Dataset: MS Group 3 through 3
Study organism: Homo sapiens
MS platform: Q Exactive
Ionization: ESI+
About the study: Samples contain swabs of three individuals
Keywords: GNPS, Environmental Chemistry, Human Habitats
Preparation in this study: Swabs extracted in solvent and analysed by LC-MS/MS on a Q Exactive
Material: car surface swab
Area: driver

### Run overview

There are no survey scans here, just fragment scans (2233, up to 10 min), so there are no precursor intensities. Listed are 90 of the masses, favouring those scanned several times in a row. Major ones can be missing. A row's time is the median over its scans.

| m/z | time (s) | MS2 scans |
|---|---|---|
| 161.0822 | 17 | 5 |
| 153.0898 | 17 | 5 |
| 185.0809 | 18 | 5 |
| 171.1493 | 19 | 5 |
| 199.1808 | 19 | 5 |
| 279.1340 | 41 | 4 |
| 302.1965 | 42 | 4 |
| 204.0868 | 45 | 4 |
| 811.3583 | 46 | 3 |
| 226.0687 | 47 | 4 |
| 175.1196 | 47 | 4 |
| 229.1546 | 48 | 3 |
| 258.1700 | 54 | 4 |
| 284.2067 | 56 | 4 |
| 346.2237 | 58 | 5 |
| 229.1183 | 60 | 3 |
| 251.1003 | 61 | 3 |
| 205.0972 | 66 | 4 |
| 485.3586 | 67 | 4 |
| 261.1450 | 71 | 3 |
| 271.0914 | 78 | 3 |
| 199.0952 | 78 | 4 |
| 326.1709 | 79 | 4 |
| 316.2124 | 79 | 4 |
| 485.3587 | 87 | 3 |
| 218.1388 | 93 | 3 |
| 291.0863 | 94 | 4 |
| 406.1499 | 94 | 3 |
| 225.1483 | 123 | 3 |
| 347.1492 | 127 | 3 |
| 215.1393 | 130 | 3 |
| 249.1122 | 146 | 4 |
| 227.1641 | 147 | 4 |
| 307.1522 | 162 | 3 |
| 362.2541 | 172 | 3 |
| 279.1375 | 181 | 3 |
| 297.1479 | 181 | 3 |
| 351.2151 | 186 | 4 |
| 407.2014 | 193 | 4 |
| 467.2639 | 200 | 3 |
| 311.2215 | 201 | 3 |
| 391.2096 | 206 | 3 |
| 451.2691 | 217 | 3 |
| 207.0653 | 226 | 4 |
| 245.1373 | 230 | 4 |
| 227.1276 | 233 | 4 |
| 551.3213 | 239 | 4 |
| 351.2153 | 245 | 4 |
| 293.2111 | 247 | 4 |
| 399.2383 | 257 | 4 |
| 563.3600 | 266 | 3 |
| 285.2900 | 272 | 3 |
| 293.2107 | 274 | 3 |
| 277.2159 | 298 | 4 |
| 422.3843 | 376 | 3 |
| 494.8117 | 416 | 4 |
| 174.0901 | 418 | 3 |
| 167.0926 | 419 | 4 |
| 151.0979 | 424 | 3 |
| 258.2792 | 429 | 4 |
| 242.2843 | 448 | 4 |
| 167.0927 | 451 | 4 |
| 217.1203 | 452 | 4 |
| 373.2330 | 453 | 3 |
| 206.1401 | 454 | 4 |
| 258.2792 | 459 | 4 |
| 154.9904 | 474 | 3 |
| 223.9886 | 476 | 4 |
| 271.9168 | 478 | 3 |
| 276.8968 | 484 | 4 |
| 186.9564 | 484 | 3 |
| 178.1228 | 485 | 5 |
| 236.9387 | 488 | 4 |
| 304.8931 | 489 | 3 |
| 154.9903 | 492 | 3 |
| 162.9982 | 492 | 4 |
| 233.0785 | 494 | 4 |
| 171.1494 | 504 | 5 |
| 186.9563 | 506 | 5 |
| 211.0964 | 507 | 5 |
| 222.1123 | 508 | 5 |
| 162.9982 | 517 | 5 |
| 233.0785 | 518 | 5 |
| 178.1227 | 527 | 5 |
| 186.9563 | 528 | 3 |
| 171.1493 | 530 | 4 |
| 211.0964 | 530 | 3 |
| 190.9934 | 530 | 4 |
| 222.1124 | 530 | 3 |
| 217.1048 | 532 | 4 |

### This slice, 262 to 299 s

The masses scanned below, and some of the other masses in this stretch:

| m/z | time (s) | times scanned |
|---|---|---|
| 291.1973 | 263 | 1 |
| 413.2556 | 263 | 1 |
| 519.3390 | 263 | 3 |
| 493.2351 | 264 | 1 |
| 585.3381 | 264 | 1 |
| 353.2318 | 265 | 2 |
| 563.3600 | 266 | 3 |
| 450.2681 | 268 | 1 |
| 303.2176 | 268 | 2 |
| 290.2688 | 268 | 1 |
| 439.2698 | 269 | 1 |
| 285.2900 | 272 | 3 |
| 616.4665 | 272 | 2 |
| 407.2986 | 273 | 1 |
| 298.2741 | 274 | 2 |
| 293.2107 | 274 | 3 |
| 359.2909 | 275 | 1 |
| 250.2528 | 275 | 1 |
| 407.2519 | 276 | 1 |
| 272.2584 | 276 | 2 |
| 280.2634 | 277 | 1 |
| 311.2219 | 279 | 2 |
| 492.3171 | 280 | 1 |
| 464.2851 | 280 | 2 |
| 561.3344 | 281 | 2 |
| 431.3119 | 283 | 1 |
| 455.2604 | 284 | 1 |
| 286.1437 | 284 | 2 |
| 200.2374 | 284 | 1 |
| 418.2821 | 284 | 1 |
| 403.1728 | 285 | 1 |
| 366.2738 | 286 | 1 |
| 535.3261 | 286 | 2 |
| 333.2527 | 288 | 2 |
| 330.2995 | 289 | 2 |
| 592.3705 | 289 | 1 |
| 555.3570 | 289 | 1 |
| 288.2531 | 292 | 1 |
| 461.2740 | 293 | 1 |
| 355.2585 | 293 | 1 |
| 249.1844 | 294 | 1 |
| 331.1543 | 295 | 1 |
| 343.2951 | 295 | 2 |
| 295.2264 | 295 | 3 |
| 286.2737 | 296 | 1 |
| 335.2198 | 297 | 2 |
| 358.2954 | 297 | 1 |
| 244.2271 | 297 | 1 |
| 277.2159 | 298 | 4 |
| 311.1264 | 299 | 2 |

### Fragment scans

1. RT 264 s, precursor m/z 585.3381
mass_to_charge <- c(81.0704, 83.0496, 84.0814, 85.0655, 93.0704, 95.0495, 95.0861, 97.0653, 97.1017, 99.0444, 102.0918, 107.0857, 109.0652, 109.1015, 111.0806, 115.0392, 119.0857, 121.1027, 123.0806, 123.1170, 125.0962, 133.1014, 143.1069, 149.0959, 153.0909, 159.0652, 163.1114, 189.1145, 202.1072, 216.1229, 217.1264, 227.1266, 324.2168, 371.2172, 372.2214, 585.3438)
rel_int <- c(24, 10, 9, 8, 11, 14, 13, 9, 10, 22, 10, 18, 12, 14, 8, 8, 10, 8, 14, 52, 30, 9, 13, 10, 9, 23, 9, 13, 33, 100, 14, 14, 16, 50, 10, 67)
By mass alone: 143.1069 C8H15O2+, 133.1014 C10H13+, 123.1170 C9H15+, 119.0857 C9H11+, 115.0392 C5H7O3+, 111.0806 C7H11O+, 109.1015 C8H13+, 109.0652 C7H9O+, 107.0857 C8H11+, 102.0918 C5H12NO+, 99.0444 C5H7O2+, 97.1017 C7H13+, 97.0653 C6H9O+, 95.0861 C7H11+, 95.0495 C6H7O+, 93.0704 C7H9+, 85.0655 C5H9O+, 84.0814 C5H10N+, 83.0496 C5H7O+, 81.0704 C6H9+. Formula candidates: C29H49N2O10+ 0.38.

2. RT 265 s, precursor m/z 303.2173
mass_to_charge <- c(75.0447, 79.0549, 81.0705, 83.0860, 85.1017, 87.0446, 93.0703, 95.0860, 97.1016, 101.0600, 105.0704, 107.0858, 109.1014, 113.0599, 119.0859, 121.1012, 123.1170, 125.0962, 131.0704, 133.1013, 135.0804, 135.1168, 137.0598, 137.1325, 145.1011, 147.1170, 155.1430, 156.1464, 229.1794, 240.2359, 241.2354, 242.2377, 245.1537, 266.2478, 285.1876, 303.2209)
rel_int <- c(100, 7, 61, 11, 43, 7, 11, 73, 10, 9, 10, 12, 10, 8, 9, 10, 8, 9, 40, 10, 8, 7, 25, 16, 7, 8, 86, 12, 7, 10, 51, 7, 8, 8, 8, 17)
Tentative composition C16H31O5+.
Assigned peaks:
75.0447 C3H7O2+
79.0549 C6H7+
81.0705 C6H9+
83.0860 C6H11+
85.1017 C6H13+
87.0446 C4H7O2+
93.0703 C7H9+
95.0860 C7H11+
97.1016 C7H13+
101.0600 C5H9O2+
105.0704 C8H9+
107.0858 C8H11+
109.1014 C8H13+
113.0599 C6H9O2+
119.0859 C9H11+
121.1012 C9H13+
123.1170 C9H15+
131.0704 C6H11O3+
133.1013 C10H13+
135.0804 C9H11O+
135.1168 C10H15+
137.0598 C8H9O2+
137.1325 C10H17+
145.1011 C11H13+
147.1170 C11H15+
155.1430 C10H19O+
229.1794 C13H25O3+

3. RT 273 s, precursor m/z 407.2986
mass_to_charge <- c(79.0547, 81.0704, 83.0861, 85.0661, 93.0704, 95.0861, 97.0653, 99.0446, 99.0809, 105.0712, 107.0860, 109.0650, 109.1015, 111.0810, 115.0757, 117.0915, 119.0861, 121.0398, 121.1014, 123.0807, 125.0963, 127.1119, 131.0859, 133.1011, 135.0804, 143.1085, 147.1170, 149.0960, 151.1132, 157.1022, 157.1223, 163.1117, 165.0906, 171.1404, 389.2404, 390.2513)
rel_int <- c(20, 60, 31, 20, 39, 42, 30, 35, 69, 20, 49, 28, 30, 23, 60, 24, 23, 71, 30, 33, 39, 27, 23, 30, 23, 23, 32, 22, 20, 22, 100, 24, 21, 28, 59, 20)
By mass alone: 147.1170 C11H15+, 133.1011 C10H13+, 131.0859 C10H11+, 127.1119 C8H15O+, 121.1014 C9H13+, 119.0861 C9H11+, 117.0915 C6H13O2+, 115.0757 C6H11O2+, 111.0810 C7H11O+, 109.1015 C8H13+, 109.0650 C7H9O+, 107.0860 C8H11+, 99.0809 C6H11O+, 99.0446 C5H7O2+, 97.0653 C6H9O+, 95.0861 C7H11+, 93.0704 C7H9+, 83.0861 C6H11+, 81.0704 C6H9+, 79.0547 C6H7+.

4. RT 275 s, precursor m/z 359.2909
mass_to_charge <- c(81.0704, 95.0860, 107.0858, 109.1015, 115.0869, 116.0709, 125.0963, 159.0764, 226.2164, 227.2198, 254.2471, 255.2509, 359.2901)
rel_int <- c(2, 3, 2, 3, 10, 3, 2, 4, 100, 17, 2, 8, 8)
Tentative composition C19H39N2O4+.
Assigned peaks:
115.0869 C5H11N2O+
159.0764 C6H11N2O3+
226.2164 C14H28NO+
359.2901 C19H39N2O4+ (precursor)
Candidates for C19H38N2O4 [M+H]+, with the chance of each:
CCCCCCCCCCCC(=O)NCCN(CCO)C(C)C(=O)O 0.14
CCCCCCCCCCCC(=O)NCCN(CCO)CCC(=O)O 0.11
other 0.75

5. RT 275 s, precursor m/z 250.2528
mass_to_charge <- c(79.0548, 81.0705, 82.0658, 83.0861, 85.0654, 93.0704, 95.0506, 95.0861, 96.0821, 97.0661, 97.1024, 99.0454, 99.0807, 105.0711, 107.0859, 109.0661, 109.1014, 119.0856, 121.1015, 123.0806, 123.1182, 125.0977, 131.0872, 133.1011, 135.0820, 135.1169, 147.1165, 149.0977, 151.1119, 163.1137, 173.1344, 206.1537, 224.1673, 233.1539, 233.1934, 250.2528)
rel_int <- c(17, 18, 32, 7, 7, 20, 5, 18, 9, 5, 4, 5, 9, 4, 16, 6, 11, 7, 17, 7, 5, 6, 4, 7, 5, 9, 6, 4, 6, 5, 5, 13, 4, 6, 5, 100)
Tentative composition C17H32N+.
Assigned peaks:
79.0548 C6H7+
81.0705 C6H9+
82.0658 C5H8N+
83.0861 C6H11+
93.0704 C7H9+
95.0861 C7H11+
107.0859 C8H11+
109.1014 C8H13+
119.0856 C9H11+
121.1015 C9H13+
133.1011 C10H13+
135.1169 C10H15+
250.2528 C17H32N+ (precursor)
Candidates for C17H31N [M+H]+, with the chance of each:
3-butyl-5-hex-5-enyl-2,3,5,6,7,8-hexahydro-1H-pyrrolizine, C=CCCCCC1CCC2CCC(CCCC)N12 0.10
2-hept-6-enyl-6-pent-4-enylpiperidine, C=CCCCCCC1CCCC(CCCC=C)N1 0.08
other 0.82

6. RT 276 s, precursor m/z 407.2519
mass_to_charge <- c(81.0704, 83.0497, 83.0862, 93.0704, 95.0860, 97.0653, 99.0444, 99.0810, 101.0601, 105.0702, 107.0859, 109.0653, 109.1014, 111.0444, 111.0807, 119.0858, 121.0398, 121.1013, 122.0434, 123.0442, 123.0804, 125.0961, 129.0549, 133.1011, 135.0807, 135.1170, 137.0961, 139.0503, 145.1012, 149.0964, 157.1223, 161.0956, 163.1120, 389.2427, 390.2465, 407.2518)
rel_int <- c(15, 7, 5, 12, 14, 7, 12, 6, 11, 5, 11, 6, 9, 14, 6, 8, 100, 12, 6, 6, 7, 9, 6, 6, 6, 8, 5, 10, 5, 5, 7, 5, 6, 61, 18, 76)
Precursor loses H2O to 389.2427. By mass alone: 163.1120 C11H15O+, 149.0964 C10H13O+, 145.1012 C11H13+, 139.0503 C6H7N2O2+, 135.1170 C10H15+, 135.0807 C9H11O+, 133.1011 C10H13+, 129.0549 C6H9O3+, 123.0442 C7H7O2+, 121.1013 C9H13+, 119.0858 C9H11+, 111.0807 C7H11O+, 111.0444 C6H7O2+, 109.1014 C8H13+, 109.0653 C7H9O+, 107.0859 C8H11+, 105.0702 C8H9+, 101.0601 C5H9O2+, 99.0810 C6H11O+, 99.0444 C5H7O2+, 97.0653 C6H9O+, 95.0860 C7H11+, 93.0704 C7H9+, 83.0862 C6H11+, 83.0497 C5H7O+, 81.0704 C6H9+.

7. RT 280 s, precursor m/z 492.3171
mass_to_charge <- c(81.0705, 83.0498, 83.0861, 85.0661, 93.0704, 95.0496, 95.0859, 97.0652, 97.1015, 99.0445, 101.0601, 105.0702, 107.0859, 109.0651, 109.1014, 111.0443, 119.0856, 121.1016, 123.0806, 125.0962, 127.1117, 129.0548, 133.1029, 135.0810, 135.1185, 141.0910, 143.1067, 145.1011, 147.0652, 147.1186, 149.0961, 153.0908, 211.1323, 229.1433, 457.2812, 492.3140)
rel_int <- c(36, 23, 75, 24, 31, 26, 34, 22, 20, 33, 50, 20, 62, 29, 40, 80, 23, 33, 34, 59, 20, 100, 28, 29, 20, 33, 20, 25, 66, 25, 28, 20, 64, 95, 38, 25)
Precursor loses H2O + NH3 to 457.2812. Formula candidates: C24H46NO9+ 0.75. Top candidate: [M+NH4]+ of C24H42O9. Assuming C24H46NO9+: assigned product ions: 457.2812 C24H41O8+, 229.1433 C12H21O4+, 211.1323 C12H19O3+, 153.0908 C9H13O2+, 149.0961 C10H13O+, 147.0652 C6H11O4+, 145.1011 C11H13+, 143.1067 C8H15O2+, 141.0910 C8H13O2+, 135.0810 C9H11O+, 129.0548 C6H9O3+, 127.1117 C8H15O+, 121.1016 C9H13+, 119.0856 C9H11+, 111.0443 C6H7O2+, 109.1014 C8H13+, 109.0651 C7H9O+, 107.0859 C8H11+, 105.0702 C8H9+, 101.0601 C5H9O2+, 99.0445 C5H7O2+, 97.1015 C7H13+, 97.0652 C6H9O+, 95.0859 C7H11+, 95.0496 C6H7O+, 93.0704 C7H9+, 83.0861 C6H11+, 83.0498 C5H7O+, 81.0705 C6H9+.

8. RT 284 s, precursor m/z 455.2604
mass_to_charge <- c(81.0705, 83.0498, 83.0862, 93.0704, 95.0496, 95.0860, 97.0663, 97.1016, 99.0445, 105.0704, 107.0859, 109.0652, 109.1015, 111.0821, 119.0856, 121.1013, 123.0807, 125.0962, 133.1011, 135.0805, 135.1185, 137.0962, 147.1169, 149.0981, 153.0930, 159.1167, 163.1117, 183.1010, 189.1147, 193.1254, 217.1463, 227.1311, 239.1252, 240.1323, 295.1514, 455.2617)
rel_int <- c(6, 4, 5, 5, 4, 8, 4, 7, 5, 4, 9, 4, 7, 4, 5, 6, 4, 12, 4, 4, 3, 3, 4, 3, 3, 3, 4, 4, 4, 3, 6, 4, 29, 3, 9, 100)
By mass alone: 159.1167 C12H15+, 147.1169 C11H15+, 137.0962 C9H13O+, 135.0805 C9H11O+, 133.1011 C10H13+, 121.1013 C9H13+, 119.0856 C9H11+, 109.1015 C8H13+, 109.0652 C7H9O+, 107.0859 C8H11+, 105.0704 C8H9+, 99.0445 C5H7O2+, 97.1016 C7H13+, 95.0860 C7H11+, 95.0496 C6H7O+, 93.0704 C7H9+, 83.0862 C6H11+, 83.0498 C5H7O+, 81.0705 C6H9+.

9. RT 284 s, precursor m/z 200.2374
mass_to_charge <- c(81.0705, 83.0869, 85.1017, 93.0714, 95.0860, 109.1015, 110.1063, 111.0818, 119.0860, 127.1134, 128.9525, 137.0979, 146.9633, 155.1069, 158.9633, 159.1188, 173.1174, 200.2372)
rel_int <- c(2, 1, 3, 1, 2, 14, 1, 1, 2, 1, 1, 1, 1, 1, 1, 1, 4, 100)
Tentative composition C13H30N+.

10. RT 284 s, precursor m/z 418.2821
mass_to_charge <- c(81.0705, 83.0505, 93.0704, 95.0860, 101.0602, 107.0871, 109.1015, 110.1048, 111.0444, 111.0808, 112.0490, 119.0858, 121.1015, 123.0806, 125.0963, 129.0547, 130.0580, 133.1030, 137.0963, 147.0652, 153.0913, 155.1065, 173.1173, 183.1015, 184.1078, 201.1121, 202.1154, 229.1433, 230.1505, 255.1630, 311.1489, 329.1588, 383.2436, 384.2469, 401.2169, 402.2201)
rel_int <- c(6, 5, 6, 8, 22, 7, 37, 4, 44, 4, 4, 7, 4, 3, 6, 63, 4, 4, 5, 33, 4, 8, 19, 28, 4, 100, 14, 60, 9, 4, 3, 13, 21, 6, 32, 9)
By mass alone: 129.0547 C6H9O3+, 119.0858 C9H11+, 111.0444 C6H7O2+, 109.1015 C8H13+, 101.0602 C5H9O2+, 95.0860 C7H11+, 93.0704 C7H9+, 81.0705 C6H9+. Formula candidates: C21H40NO7+ 0.09.

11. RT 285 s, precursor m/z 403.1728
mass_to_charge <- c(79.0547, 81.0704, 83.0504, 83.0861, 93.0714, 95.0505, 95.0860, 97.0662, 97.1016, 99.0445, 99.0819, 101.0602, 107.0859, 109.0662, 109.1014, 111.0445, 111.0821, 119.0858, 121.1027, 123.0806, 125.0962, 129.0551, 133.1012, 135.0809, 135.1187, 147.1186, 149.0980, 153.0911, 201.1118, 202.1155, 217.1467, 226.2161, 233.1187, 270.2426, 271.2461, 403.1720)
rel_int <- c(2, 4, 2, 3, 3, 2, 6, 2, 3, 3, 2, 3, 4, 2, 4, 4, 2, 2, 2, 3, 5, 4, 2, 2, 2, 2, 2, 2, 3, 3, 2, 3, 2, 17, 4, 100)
The ion is C20H28NaO7+. Another ion of the same compound would help confirm this.

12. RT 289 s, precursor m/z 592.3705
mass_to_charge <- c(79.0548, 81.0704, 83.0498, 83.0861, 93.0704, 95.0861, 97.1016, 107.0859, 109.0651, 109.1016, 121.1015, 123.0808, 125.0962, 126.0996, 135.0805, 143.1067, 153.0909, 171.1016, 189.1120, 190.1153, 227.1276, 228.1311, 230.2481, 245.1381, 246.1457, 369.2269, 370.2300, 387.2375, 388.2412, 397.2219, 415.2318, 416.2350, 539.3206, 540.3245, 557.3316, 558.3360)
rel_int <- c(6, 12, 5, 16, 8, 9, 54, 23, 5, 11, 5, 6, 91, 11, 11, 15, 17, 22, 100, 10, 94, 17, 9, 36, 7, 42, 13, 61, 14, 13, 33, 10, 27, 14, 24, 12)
C29H54NO11+; most likely C29H50O11 as [M+NH4]+. No structure assigned.
Assigned peaks:
79.0548 C6H7+
81.0704 C6H9+
83.0498 C5H7O+
83.0861 C6H11+
93.0704 C7H9+
95.0861 C7H11+
97.1016 C7H13+
107.0859 C8H11+
109.0651 C7H9O+
109.1016 C8H13+
121.1015 C9H13+
135.0805 C9H11O+
143.1067 C8H15O2+
153.0909 C9H13O2+
171.1016 C9H15O3+
189.1120 C9H17O4+
227.1276 C12H19O4+
230.2481 C14H32NO+
245.1381 C12H21O5+
369.2269 C20H33O6+
387.2375 C20H35O7+
415.2318 C21H35O8+
539.3206 C29H47O9+
557.3316 C29H49O10+

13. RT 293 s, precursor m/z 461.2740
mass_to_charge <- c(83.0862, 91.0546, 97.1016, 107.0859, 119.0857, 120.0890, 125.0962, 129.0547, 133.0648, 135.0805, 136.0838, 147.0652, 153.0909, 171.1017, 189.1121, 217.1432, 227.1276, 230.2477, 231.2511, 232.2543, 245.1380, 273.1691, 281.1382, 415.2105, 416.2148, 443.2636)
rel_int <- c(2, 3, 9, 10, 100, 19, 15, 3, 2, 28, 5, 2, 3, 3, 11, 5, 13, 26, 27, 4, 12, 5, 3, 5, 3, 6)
C23H41O9+; most likely C23H40O9 as [M+H]+. No structure assigned.
Assigned peaks:
97.1016 C7H13+
107.0859 C8H11+
119.0857 C9H11+
135.0805 C9H11O+
189.1121 C9H17O4+
217.1432 C11H21O4+
227.1276 C12H19O4+
245.1380 C12H21O5+
273.1691 C14H25O5+
443.2636 C23H39O8+

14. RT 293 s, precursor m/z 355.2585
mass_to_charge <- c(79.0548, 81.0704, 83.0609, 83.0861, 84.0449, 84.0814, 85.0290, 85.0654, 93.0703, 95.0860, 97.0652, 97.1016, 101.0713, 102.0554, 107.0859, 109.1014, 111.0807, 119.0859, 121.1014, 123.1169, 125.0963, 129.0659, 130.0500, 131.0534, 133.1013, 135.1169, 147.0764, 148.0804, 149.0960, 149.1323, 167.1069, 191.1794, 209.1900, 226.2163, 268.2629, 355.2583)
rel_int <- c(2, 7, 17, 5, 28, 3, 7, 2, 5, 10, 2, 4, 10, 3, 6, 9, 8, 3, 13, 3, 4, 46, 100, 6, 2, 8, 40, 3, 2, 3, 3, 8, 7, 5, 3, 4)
C19H35N2O4+; most likely C19H34N2O4 as [M+H]+. No structure assigned. Likely class: Carboxylic acids and derivatives.
Assigned peaks:
81.0704 C6H9+
83.0609 C4H7N2+
83.0861 C6H11+
84.0449 C4H6NO+
85.0290 C4H5O2+
93.0703 C7H9+
95.0860 C7H11+
101.0713 C4H9N2O+
107.0859 C8H11+
109.1014 C8H13+
111.0807 C7H11O+
121.1014 C9H13+
129.0659 C5H9N2O2+
130.0500 C5H8NO3+
135.1169 C10H15+
147.0764 C5H11N2O3+
191.1794 C14H23+
209.1900 C14H25O+
226.2163 C14H28NO+
355.2583 C19H35N2O4+ (precursor)

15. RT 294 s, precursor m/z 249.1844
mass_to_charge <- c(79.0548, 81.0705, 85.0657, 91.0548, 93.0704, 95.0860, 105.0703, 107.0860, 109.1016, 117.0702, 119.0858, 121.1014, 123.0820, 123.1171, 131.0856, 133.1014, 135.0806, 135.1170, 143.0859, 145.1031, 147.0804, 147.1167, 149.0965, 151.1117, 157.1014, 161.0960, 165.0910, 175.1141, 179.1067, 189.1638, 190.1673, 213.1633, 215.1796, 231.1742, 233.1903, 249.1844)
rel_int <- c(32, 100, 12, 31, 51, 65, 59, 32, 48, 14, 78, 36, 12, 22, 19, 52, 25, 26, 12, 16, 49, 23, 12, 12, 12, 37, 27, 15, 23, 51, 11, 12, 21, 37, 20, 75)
The ion is C16H25O2+.
Assigned peaks:
79.0548 C6H7+
81.0705 C6H9+
85.0657 C5H9O+
91.0548 C7H7+
93.0704 C7H9+
95.0860 C7H11+
105.0703 C8H9+
107.0860 C8H11+
109.1016 C8H13+
117.0702 C9H9+
119.0858 C9H11+
121.1014 C9H13+
123.1171 C9H15+
131.0856 C10H11+
133.1014 C10H13+
135.0806 C9H11O+
135.1170 C10H15+
147.0804 C10H11O+
147.1167 C11H15+
149.0965 C10H13O+
151.1117 C10H15O+
161.0960 C11H13O+
165.0910 C10H13O2+
179.1067 C11H15O2+
189.1638 C14H21+
213.1633 C16H21+
231.1742 C16H23O+
249.1844 C16H25O2+ (precursor)

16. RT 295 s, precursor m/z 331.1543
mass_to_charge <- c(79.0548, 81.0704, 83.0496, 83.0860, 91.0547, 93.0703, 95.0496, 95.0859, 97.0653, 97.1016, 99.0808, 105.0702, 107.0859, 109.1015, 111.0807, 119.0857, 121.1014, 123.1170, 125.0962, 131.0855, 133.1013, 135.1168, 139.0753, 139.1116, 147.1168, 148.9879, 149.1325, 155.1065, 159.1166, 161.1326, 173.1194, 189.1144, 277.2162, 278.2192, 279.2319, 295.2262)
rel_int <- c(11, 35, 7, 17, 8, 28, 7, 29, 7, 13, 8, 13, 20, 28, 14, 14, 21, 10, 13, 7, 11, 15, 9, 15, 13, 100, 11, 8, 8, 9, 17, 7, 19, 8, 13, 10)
Tentative composition C19H23O5+. Another ion of the same compound would help confirm this.
Assigned peaks:
79.0548 C6H7+
81.0704 C6H9+
83.0496 C5H7O+
83.0860 C6H11+
91.0547 C7H7+
93.0703 C7H9+
95.0496 C6H7O+
95.0859 C7H11+
97.0653 C6H9O+
97.1016 C7H13+
99.0808 C6H11O+
105.0702 C8H9+
107.0859 C8H11+
109.1015 C8H13+
111.0807 C7H11O+
119.0857 C9H11+
121.1014 C9H13+
123.1170 C9H15+
131.0855 C10H11+
133.1013 C10H13+
135.1168 C10H15+
139.0753 C8H11O2+
139.1116 C9H15O+
147.1168 C11H15+
149.1325 C11H17+
155.1065 C9H15O2+
159.1166 C12H15+
161.1326 C12H17+

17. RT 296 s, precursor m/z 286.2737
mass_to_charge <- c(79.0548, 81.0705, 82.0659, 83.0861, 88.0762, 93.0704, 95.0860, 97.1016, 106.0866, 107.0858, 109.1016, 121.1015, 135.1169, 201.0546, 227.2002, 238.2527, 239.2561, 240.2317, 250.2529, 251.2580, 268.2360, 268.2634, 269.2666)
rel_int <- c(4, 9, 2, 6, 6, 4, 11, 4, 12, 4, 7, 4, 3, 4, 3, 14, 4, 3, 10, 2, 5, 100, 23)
The ion is C17H36NO2+.
Assigned peaks:
79.0548 C6H7+
81.0705 C6H9+
83.0861 C6H11+
88.0762 C4H10NO+
93.0704 C7H9+
95.0860 C7H11+
97.1016 C7H13+
106.0866 C4H12NO2+
107.0858 C8H11+
109.1016 C8H13+
121.1015 C9H13+
238.2527 C16H32N+
250.2529 C17H32N+
268.2634 C17H34NO+

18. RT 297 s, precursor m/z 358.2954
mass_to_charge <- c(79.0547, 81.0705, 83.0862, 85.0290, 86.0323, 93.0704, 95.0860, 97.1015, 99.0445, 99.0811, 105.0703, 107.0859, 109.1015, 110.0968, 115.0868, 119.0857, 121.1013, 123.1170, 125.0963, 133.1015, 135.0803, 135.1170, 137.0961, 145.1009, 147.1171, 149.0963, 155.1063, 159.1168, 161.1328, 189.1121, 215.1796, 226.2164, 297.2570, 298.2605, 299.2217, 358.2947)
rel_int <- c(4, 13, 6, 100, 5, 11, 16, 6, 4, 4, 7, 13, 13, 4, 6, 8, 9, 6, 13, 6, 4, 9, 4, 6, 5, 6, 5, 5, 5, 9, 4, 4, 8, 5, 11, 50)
The ion is C20H40NO4+. Likely class: Fatty Acyls.
Assigned peaks:
79.0547 C6H7+
81.0705 C6H9+
83.0862 C6H11+
85.0290 C4H5O2+
93.0704 C7H9+
95.0860 C7H11+
97.1015 C7H13+
105.0703 C8H9+
107.0859 C8H11+
109.1015 C8H13+
110.0968 C7H12N+
119.0857 C9H11+
121.1013 C9H13+
123.1170 C9H15+
133.1015 C10H13+
135.1170 C10H15+
145.1009 C11H13+
147.1171 C11H15+
149.0963 C10H13O+
155.1063 C9H15O2+
159.1168 C12H15+
161.1328 C12H17+
189.1121 C9H17O4+
299.2217 C17H31O4+
358.2947 C20H40NO4+ (precursor)

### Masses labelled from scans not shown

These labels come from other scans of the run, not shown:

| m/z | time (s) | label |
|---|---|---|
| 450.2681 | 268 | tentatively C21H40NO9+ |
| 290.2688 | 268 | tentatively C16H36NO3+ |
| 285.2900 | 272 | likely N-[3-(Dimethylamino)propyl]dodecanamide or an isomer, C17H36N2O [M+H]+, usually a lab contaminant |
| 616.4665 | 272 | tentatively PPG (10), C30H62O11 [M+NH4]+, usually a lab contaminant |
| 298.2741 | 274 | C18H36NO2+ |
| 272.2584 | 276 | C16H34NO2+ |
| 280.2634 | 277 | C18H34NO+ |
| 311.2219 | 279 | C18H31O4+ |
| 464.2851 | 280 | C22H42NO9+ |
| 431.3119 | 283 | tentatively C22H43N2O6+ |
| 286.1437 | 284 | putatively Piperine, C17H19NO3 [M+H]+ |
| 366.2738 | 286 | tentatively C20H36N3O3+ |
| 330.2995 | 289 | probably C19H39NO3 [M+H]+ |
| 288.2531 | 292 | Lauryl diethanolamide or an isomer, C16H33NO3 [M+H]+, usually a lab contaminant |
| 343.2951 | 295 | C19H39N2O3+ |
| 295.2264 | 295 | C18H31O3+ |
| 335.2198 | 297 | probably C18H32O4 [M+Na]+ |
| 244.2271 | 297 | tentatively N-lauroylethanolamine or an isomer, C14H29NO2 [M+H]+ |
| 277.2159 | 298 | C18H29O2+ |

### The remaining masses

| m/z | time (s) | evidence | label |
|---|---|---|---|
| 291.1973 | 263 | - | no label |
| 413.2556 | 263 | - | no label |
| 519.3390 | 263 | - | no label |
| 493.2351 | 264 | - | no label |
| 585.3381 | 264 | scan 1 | no label |
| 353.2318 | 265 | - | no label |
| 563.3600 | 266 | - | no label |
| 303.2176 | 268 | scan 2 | tentatively C16H31O5+ |
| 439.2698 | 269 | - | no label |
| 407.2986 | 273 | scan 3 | no label |
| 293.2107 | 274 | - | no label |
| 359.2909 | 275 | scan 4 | tentatively C19H39N2O4+ |
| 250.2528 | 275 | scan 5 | tentatively C17H32N+ |
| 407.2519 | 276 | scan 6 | no label |
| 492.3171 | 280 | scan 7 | no label |
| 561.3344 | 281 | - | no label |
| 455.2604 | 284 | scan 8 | no label |
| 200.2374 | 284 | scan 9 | tentatively C13H30N+ |
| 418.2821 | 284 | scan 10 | no label |
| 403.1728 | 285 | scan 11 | probably C20H28NaO7+ |
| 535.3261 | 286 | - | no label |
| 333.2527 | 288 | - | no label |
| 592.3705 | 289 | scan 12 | probably C29H50O11 [M+NH4]+ |
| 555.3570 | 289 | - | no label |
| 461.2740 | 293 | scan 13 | probably C23H40O9 [M+H]+ |
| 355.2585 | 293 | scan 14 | probably C19H34N2O4 [M+H]+ |
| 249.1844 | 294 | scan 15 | C16H25O2+ |
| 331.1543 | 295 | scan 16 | tentatively C19H23O5+ |
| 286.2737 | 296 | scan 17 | C17H36NO2+ |
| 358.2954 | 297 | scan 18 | C20H40NO4+ |
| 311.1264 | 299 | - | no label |